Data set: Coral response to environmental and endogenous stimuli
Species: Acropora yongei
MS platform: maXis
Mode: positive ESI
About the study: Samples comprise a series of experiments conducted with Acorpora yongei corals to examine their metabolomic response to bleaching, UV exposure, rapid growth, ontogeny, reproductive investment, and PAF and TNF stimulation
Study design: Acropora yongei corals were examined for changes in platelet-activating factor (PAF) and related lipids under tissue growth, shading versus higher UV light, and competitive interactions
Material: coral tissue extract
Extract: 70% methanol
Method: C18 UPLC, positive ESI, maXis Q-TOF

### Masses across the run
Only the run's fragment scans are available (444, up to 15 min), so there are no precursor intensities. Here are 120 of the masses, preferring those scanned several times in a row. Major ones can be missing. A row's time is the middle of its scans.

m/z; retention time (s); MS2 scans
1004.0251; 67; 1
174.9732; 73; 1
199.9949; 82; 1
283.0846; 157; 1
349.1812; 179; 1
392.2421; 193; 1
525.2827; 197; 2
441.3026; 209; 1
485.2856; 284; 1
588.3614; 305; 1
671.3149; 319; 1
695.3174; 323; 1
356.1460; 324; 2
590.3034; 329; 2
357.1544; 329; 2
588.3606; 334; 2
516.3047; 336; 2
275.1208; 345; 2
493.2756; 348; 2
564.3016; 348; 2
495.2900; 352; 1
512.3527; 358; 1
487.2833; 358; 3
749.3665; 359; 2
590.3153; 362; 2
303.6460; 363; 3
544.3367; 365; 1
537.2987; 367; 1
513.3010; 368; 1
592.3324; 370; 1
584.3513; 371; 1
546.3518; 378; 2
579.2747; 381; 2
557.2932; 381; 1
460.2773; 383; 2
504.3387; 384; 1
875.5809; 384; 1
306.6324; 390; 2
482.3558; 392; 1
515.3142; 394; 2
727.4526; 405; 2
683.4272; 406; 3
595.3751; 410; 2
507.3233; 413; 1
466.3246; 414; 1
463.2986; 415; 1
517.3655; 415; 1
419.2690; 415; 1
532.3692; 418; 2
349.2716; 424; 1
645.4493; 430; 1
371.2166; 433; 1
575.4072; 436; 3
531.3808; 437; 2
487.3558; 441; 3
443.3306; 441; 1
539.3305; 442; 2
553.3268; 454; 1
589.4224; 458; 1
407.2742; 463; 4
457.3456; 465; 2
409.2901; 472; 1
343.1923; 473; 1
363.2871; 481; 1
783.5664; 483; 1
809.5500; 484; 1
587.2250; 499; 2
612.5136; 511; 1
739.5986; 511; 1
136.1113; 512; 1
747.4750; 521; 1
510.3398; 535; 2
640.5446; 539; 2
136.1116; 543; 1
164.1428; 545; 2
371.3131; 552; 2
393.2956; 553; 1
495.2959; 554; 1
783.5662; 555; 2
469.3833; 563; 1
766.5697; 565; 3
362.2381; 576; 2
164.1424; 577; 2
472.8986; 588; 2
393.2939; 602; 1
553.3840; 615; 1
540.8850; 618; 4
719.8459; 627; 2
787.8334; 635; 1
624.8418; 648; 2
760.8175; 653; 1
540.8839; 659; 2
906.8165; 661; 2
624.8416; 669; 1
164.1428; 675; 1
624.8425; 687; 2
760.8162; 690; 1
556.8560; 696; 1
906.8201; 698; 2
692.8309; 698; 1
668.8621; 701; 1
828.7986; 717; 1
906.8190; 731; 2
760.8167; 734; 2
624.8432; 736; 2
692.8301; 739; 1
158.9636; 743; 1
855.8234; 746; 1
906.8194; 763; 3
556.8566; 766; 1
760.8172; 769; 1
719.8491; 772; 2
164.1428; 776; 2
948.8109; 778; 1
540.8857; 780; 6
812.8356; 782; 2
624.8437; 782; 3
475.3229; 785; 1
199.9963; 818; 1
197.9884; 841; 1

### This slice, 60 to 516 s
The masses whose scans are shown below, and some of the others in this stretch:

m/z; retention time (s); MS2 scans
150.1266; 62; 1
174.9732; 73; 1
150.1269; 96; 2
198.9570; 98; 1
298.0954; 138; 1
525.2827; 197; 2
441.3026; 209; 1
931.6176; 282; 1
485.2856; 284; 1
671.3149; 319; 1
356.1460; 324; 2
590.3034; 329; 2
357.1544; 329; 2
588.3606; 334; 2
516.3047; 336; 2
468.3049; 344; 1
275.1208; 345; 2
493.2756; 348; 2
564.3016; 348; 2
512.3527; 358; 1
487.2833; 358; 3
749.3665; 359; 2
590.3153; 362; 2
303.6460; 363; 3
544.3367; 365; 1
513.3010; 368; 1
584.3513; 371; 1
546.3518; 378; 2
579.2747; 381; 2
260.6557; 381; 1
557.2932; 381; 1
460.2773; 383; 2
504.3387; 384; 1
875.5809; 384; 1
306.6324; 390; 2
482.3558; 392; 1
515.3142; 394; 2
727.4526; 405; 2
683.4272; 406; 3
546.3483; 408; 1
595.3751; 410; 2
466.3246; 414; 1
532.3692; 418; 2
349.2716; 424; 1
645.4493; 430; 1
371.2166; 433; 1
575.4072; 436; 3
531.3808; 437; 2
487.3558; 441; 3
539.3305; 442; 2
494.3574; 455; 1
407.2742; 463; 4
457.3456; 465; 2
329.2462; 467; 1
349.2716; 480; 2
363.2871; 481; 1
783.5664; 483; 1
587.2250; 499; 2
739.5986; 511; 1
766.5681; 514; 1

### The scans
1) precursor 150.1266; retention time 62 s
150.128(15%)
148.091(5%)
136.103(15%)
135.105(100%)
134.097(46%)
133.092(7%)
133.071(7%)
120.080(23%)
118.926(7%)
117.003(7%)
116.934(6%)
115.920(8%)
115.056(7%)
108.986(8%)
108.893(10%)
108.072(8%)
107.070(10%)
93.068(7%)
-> Tentative composition C10H16N+. A better scan would help confirm this. Confidence 0.55.
Peak formulas, by exact mass:
m/z 150.128 C10H16N+ (precursor)
m/z 134.097 C9H12N+ (CH4 lost)
m/z 120.080 C8H10N+ (C2H6 lost)

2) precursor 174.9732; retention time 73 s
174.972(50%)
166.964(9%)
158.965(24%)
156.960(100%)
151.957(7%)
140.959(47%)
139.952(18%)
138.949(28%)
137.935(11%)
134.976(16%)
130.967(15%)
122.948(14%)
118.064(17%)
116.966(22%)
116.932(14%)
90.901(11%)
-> Likely inorganic or metal-containing ion. A better scan would help confirm this. Confidence 0.77.

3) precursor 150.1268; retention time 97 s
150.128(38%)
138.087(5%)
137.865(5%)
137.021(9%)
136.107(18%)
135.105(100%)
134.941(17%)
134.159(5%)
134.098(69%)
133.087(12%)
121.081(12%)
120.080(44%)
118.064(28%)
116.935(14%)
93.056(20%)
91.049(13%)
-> Tentative composition C10H16N+. A better scan would help confirm this. Confidence 0.67.
Peak formulas, by exact mass:
m/z 150.128 C10H16N+ (precursor)
m/z 134.098 C9H12N+ (CH4 lost)
m/z 120.080 C8H10N+ (C2H6 lost)

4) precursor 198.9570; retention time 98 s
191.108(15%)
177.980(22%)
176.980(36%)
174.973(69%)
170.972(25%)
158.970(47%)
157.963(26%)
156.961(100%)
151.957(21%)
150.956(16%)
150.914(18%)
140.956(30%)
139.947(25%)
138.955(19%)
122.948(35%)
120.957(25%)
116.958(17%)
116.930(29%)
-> Likely inorganic or metal-containing ion. A better scan would help confirm this. Confidence 0.55.

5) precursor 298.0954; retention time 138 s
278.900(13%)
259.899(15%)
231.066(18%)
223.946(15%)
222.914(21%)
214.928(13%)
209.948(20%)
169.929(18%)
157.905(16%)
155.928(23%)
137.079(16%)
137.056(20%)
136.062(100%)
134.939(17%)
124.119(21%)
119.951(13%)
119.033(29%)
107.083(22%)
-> Tentative composition C11H16N5O3S+. A better scan would help confirm this.

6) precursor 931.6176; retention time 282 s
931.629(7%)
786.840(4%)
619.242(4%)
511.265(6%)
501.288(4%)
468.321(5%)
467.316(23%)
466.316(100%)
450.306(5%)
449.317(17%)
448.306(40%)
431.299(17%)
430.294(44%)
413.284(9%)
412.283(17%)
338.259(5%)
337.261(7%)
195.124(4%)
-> Tentative composition C52H87N2O12+. Confidence 0.71.
Peak formulas, by exact mass:
m/z 931.629 C52H87N2O12+ (precursor)
m/z 450.306 C22H44NO8+
m/z 448.306 C26H42NO5+
m/z 430.294 C26H40NO4+
m/z 412.283 C26H38NO3+
m/z 195.124 C8H19O5+

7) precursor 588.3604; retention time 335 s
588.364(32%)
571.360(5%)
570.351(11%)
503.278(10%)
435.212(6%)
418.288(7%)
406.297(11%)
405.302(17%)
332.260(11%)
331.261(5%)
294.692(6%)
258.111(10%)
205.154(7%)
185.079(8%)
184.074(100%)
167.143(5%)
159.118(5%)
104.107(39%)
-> Likely formula C30H54NO8P ([M+H]+, ion C30H55NO8P+). Confidence 0.75. Class: Glycerophospholipids.
Peak formulas, by exact mass:
m/z 588.364 C30H55NO8P+ (precursor)
m/z 570.351 C30H53NO7P+ (H2O lost)
m/z 503.278 C25H44O8P+ (C5H11N lost)
m/z 435.212 C20H36O8P+
m/z 406.297 C24H40NO4+
m/z 405.302 C25H41O4+
m/z 332.260 C21H34NO2+
m/z 331.261 C22H35O2+
m/z 167.143 C11H19O+
m/z 159.118 C12H15+
m/z 104.107 C5H14NO+

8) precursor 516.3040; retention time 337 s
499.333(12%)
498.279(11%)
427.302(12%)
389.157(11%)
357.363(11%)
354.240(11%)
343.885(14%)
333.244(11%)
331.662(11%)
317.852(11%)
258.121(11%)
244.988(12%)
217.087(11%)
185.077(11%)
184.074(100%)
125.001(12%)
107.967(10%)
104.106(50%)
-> Tentatively the lipid LPC 18:4 (C26H46NO7P, [M+H]+). Confidence 0.58.
Peak formulas, by exact mass:
m/z 333.244 C21H33O3+
m/z 217.087 C13H13O3+
m/z 125.001 C2H6O4P+
m/z 104.106 C5H14NO+

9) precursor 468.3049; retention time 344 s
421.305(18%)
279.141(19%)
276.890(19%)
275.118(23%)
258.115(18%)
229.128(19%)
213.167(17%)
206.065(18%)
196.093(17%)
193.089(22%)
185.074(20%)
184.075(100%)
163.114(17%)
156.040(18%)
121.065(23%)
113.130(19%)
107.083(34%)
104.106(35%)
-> Tentative composition C22H47NO7P+.

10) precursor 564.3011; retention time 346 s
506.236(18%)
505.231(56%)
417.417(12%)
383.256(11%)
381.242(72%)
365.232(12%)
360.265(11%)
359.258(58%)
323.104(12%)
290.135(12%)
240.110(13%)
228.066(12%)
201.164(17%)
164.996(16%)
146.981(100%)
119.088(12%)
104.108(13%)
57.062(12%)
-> Tentatively the lipid LPC 20:5 (C28H48NO7P, [M+Na]+). Confidence 0.52.
Peak formulas, by exact mass:
m/z 505.231 C25H39NaO7P+ (C3H9N lost)
m/z 228.066 C13H10NO3+
m/z 201.164 C15H21+
m/z 146.981 C2H5NaO4P+
m/z 104.108 C5H14NO+

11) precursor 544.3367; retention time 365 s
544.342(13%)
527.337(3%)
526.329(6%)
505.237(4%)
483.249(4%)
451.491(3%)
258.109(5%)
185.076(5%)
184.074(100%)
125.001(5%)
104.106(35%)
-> Likely formula C28H50NO7P ([M+H]+, ion C28H51NO7P+). A better scan would help confirm this. Confidence 0.71.
Peak formulas, by exact mass:
m/z 544.342 C28H51NO7P+ (precursor)
m/z 526.329 C28H49NO6P+ (H2O lost)
m/z 258.109 C8H21NO6P+
m/z 125.001 C2H6O4P+
m/z 104.106 C5H14NO+

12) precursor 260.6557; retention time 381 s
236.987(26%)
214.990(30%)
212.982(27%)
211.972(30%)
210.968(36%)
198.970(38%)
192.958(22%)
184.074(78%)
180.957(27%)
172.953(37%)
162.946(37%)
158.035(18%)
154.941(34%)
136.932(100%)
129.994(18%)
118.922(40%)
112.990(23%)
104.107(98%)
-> Likely inorganic or metal-containing ion. A better scan would help confirm this. Confidence 0.64.

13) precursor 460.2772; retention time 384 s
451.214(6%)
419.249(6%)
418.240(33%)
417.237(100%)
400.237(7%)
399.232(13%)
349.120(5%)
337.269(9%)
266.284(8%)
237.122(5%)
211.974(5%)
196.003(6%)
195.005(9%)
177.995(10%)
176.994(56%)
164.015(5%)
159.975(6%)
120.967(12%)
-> Tentatively the lipid LPE O-16:1 (C21H44NO6P, [M+Na]+). Confidence 0.50.
Peak formulas, by exact mass:
m/z 419.249 C19H41NaO6P+ (C2H3N lost)
m/z 417.237 C19H39NaO6P+ (C2H5N lost)
m/z 337.269 C19H38NaO3+
m/z 266.284 C18H36N+
m/z 120.967 C2H2O4P+

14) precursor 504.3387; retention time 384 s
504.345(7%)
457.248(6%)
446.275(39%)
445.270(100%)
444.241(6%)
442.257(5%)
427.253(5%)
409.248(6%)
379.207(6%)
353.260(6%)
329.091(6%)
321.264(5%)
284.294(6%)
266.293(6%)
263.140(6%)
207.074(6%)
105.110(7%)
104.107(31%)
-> Tentative composition C24H52NNaO6P+. Confidence 0.57.
Peak formulas, by exact mass:
m/z 504.345 C24H52NNaO6P+ (precursor)
m/z 445.270 C21H43NaO6P+ (C3H9N lost)
m/z 284.294 C18H38NO+
m/z 207.074 C6H17NaO4P+
m/z 104.107 C5H14NO+

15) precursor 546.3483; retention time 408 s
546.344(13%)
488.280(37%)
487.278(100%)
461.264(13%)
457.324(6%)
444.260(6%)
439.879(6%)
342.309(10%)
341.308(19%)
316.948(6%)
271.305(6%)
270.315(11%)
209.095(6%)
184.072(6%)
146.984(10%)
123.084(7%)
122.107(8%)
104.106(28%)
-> Tentatively the lipid LPC 18:0 (C26H54NO7P, [M+Na]+). Confidence 0.55.
Peak formulas, by exact mass:
m/z 487.278 C23H45NaO7P+ (C3H9N lost)
m/z 461.264 C21H43NaO7P+ (C5H11N lost)
m/z 457.324 C22H50O7P+ (C4H4NNa lost)
m/z 270.315 C18H40N+
m/z 104.106 C5H14NO+

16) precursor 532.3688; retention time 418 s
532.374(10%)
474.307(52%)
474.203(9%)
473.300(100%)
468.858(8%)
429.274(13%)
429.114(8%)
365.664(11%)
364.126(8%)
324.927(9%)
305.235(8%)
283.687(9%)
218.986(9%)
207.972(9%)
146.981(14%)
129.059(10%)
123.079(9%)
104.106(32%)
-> Tentatively the lipid LPC O-18:0 (C26H56NO6P, [M+Na]+). Confidence 0.58.
Peak formulas, by exact mass:
m/z 532.374 C26H56NNaO6P+ (precursor)
m/z 473.300 C23H47NaO6P+ (C3H9N lost)
m/z 429.274 C21H43NaO5P+
m/z 146.981 C2H5NaO4P+
m/z 104.106 C5H14NO+

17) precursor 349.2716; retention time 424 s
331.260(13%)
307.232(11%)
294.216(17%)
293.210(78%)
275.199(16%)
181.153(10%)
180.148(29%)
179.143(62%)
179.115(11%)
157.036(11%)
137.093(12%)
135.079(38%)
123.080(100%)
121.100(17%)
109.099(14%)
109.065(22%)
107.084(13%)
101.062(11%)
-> Tentative composition C22H37O3+. Confidence 0.63.
Peak formulas, by exact mass:
m/z 331.260 C22H35O2+ (H2O lost)
m/z 293.210 C18H29O3+ (C4H8 lost)
m/z 275.199 C18H27O2+ (C4H10O lost)
m/z 179.143 C12H19O+
m/z 135.079 C9H11O+
m/z 123.080 C8H11O+
m/z 121.100 C9H13+
m/z 109.065 C7H9O+
m/z 107.084 C8H11+
Possible structures for C22H36O3 [M+H]+ (probability):
12,15-Epoxy-13,14-dimethyleicosa-10,12,14-trienoic acid, CCCCCc1oc(C=CCCCCCCCCC(=O)O)c(C)c1C (0.14)
CCCC=Cc1oc(CCCCCCCCCCC(=O)O)c(C)c1C (0.08)
none of these (0.78)

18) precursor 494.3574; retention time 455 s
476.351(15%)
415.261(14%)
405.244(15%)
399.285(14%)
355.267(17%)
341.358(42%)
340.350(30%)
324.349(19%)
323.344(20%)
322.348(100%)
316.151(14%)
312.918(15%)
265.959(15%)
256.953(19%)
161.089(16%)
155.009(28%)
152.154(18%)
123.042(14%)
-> Tentative composition C25H53NO6P+. A better scan would help confirm this. Some main peaks are unassigned, so the spectrum may be mixed.

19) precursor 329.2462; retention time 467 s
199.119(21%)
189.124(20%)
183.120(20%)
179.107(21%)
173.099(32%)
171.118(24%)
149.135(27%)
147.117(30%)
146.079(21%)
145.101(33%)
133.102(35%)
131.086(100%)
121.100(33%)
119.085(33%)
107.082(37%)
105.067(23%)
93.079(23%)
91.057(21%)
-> Tentative composition C22H33O2+. Some main peaks are unassigned, so the spectrum may be mixed.

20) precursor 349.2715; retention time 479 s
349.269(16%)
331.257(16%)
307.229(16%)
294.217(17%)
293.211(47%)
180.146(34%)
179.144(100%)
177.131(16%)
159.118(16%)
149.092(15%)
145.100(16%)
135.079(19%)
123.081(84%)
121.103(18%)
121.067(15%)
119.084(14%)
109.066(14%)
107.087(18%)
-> Tentative composition C22H37O3+. Confidence 0.60.
Peak formulas, by exact mass:
m/z 307.229 C19H31O3+ (C3H6 lost)
m/z 293.211 C18H29O3+ (C4H8 lost)
m/z 179.144 C12H19O+
m/z 159.118 C12H15+
m/z 145.100 C11H13+
m/z 135.079 C9H11O+
m/z 123.081 C8H11O+
m/z 119.084 C9H11+
m/z 109.066 C7H9O+
m/z 107.087 C8H11+
Possible structures for C22H36O3 [M+H]+ (probability):
CCCC=Cc1oc(CCCCCCCCCCC(=O)O)c(C)c1C (0.17)
12,15-Epoxy-13,14-dimethyleicosa-10,12,14-trienoic acid, CCCCCc1oc(C=CCCCCCCCCC(=O)O)c(C)c1C (0.09)
none of these (0.74)

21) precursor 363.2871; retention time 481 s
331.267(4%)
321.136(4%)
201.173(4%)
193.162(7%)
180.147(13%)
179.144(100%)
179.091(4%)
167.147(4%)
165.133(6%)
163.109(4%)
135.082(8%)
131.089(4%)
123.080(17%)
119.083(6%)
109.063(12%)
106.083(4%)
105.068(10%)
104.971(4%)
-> Tentative composition C23H39O3+. A better scan would help confirm this. Confidence 0.67.
Peak formulas, by exact mass:
m/z 179.144 C12H19O+
m/z 135.082 C9H11O+
m/z 123.080 C8H11O+
m/z 109.063 C7H9O+
m/z 105.068 C8H9+

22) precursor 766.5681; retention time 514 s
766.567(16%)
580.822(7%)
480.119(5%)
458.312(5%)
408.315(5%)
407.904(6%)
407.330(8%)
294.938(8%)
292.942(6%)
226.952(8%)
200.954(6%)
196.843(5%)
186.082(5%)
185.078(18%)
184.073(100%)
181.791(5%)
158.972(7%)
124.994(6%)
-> Tentative composition C44H81NO7P+. Confidence 0.84. Class: Glycerophospholipids.
Peak formulas, by exact mass:
m/z 766.567 C44H81NO7P+ (precursor)
m/z 184.073 C5H15NO4P+

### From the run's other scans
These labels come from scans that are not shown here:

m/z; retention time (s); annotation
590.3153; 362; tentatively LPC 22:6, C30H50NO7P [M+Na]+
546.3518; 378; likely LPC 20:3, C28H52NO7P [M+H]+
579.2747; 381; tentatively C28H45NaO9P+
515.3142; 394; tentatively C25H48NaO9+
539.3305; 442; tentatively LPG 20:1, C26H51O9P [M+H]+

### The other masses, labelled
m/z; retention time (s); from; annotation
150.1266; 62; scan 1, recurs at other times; tentatively C10H16N+ (perhaps background, or a peak's tail)
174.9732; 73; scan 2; probably an inorganic or metal-containing ion
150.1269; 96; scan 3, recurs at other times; tentatively C10H16N+ (perhaps background, or a peak's tail)
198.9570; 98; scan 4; probably an inorganic or metal-containing ion
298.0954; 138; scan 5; tentatively C11H16N5O3S+
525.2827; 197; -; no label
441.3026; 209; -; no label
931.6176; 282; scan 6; tentatively C52H87N2O12+
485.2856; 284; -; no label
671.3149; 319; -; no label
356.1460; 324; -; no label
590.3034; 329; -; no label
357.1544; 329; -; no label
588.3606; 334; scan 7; probably C30H54NO8P [M+H]+
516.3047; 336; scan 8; tentatively LPC 18:4, C26H46NO7P [M+H]+
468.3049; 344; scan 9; tentatively C22H47NO7P+
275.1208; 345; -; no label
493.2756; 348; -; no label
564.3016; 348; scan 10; tentatively LPC 20:5, C28H48NO7P [M+Na]+
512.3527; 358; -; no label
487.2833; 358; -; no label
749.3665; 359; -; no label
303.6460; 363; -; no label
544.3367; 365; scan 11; probably C28H50NO7P [M+H]+
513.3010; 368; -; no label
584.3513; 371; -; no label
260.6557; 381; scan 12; probably an inorganic or metal-containing ion
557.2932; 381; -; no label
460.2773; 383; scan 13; tentatively LPE O-16:1, C21H44NO6P [M+Na]+
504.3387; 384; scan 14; tentatively C24H52NNaO6P+
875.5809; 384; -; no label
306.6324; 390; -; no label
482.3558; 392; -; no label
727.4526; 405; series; probably an ethoxylated polymer, in a series with steps of C2H4O
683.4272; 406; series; probably an ethoxylated polymer, in a series with steps of C2H4O
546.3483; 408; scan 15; tentatively LPC 18:0, C26H54NO7P [M+Na]+
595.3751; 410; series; probably an ethoxylated polymer, in a series with steps of C2H4O
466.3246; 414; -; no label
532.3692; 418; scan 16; tentatively LPC O-18:0, C26H56NO6P [M+Na]+
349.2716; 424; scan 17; tentatively C22H37O3+
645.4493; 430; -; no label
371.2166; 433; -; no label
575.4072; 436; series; probably an ethoxylated polymer, in a series with steps of C2H4O
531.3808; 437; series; probably an ethoxylated polymer, in a series with steps of C2H4O
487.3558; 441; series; probably an ethoxylated polymer, in a series with steps of C2H4O
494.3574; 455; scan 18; tentatively C25H53NO6P+ (the spectrum may be mixed)
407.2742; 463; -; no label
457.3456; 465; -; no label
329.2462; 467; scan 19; tentatively C22H33O2+ (the spectrum may be mixed)
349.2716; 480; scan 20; tentatively C22H37O3+
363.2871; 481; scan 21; tentatively C23H39O3+
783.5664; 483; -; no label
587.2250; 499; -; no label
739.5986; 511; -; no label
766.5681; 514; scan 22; tentatively C44H81NO7P+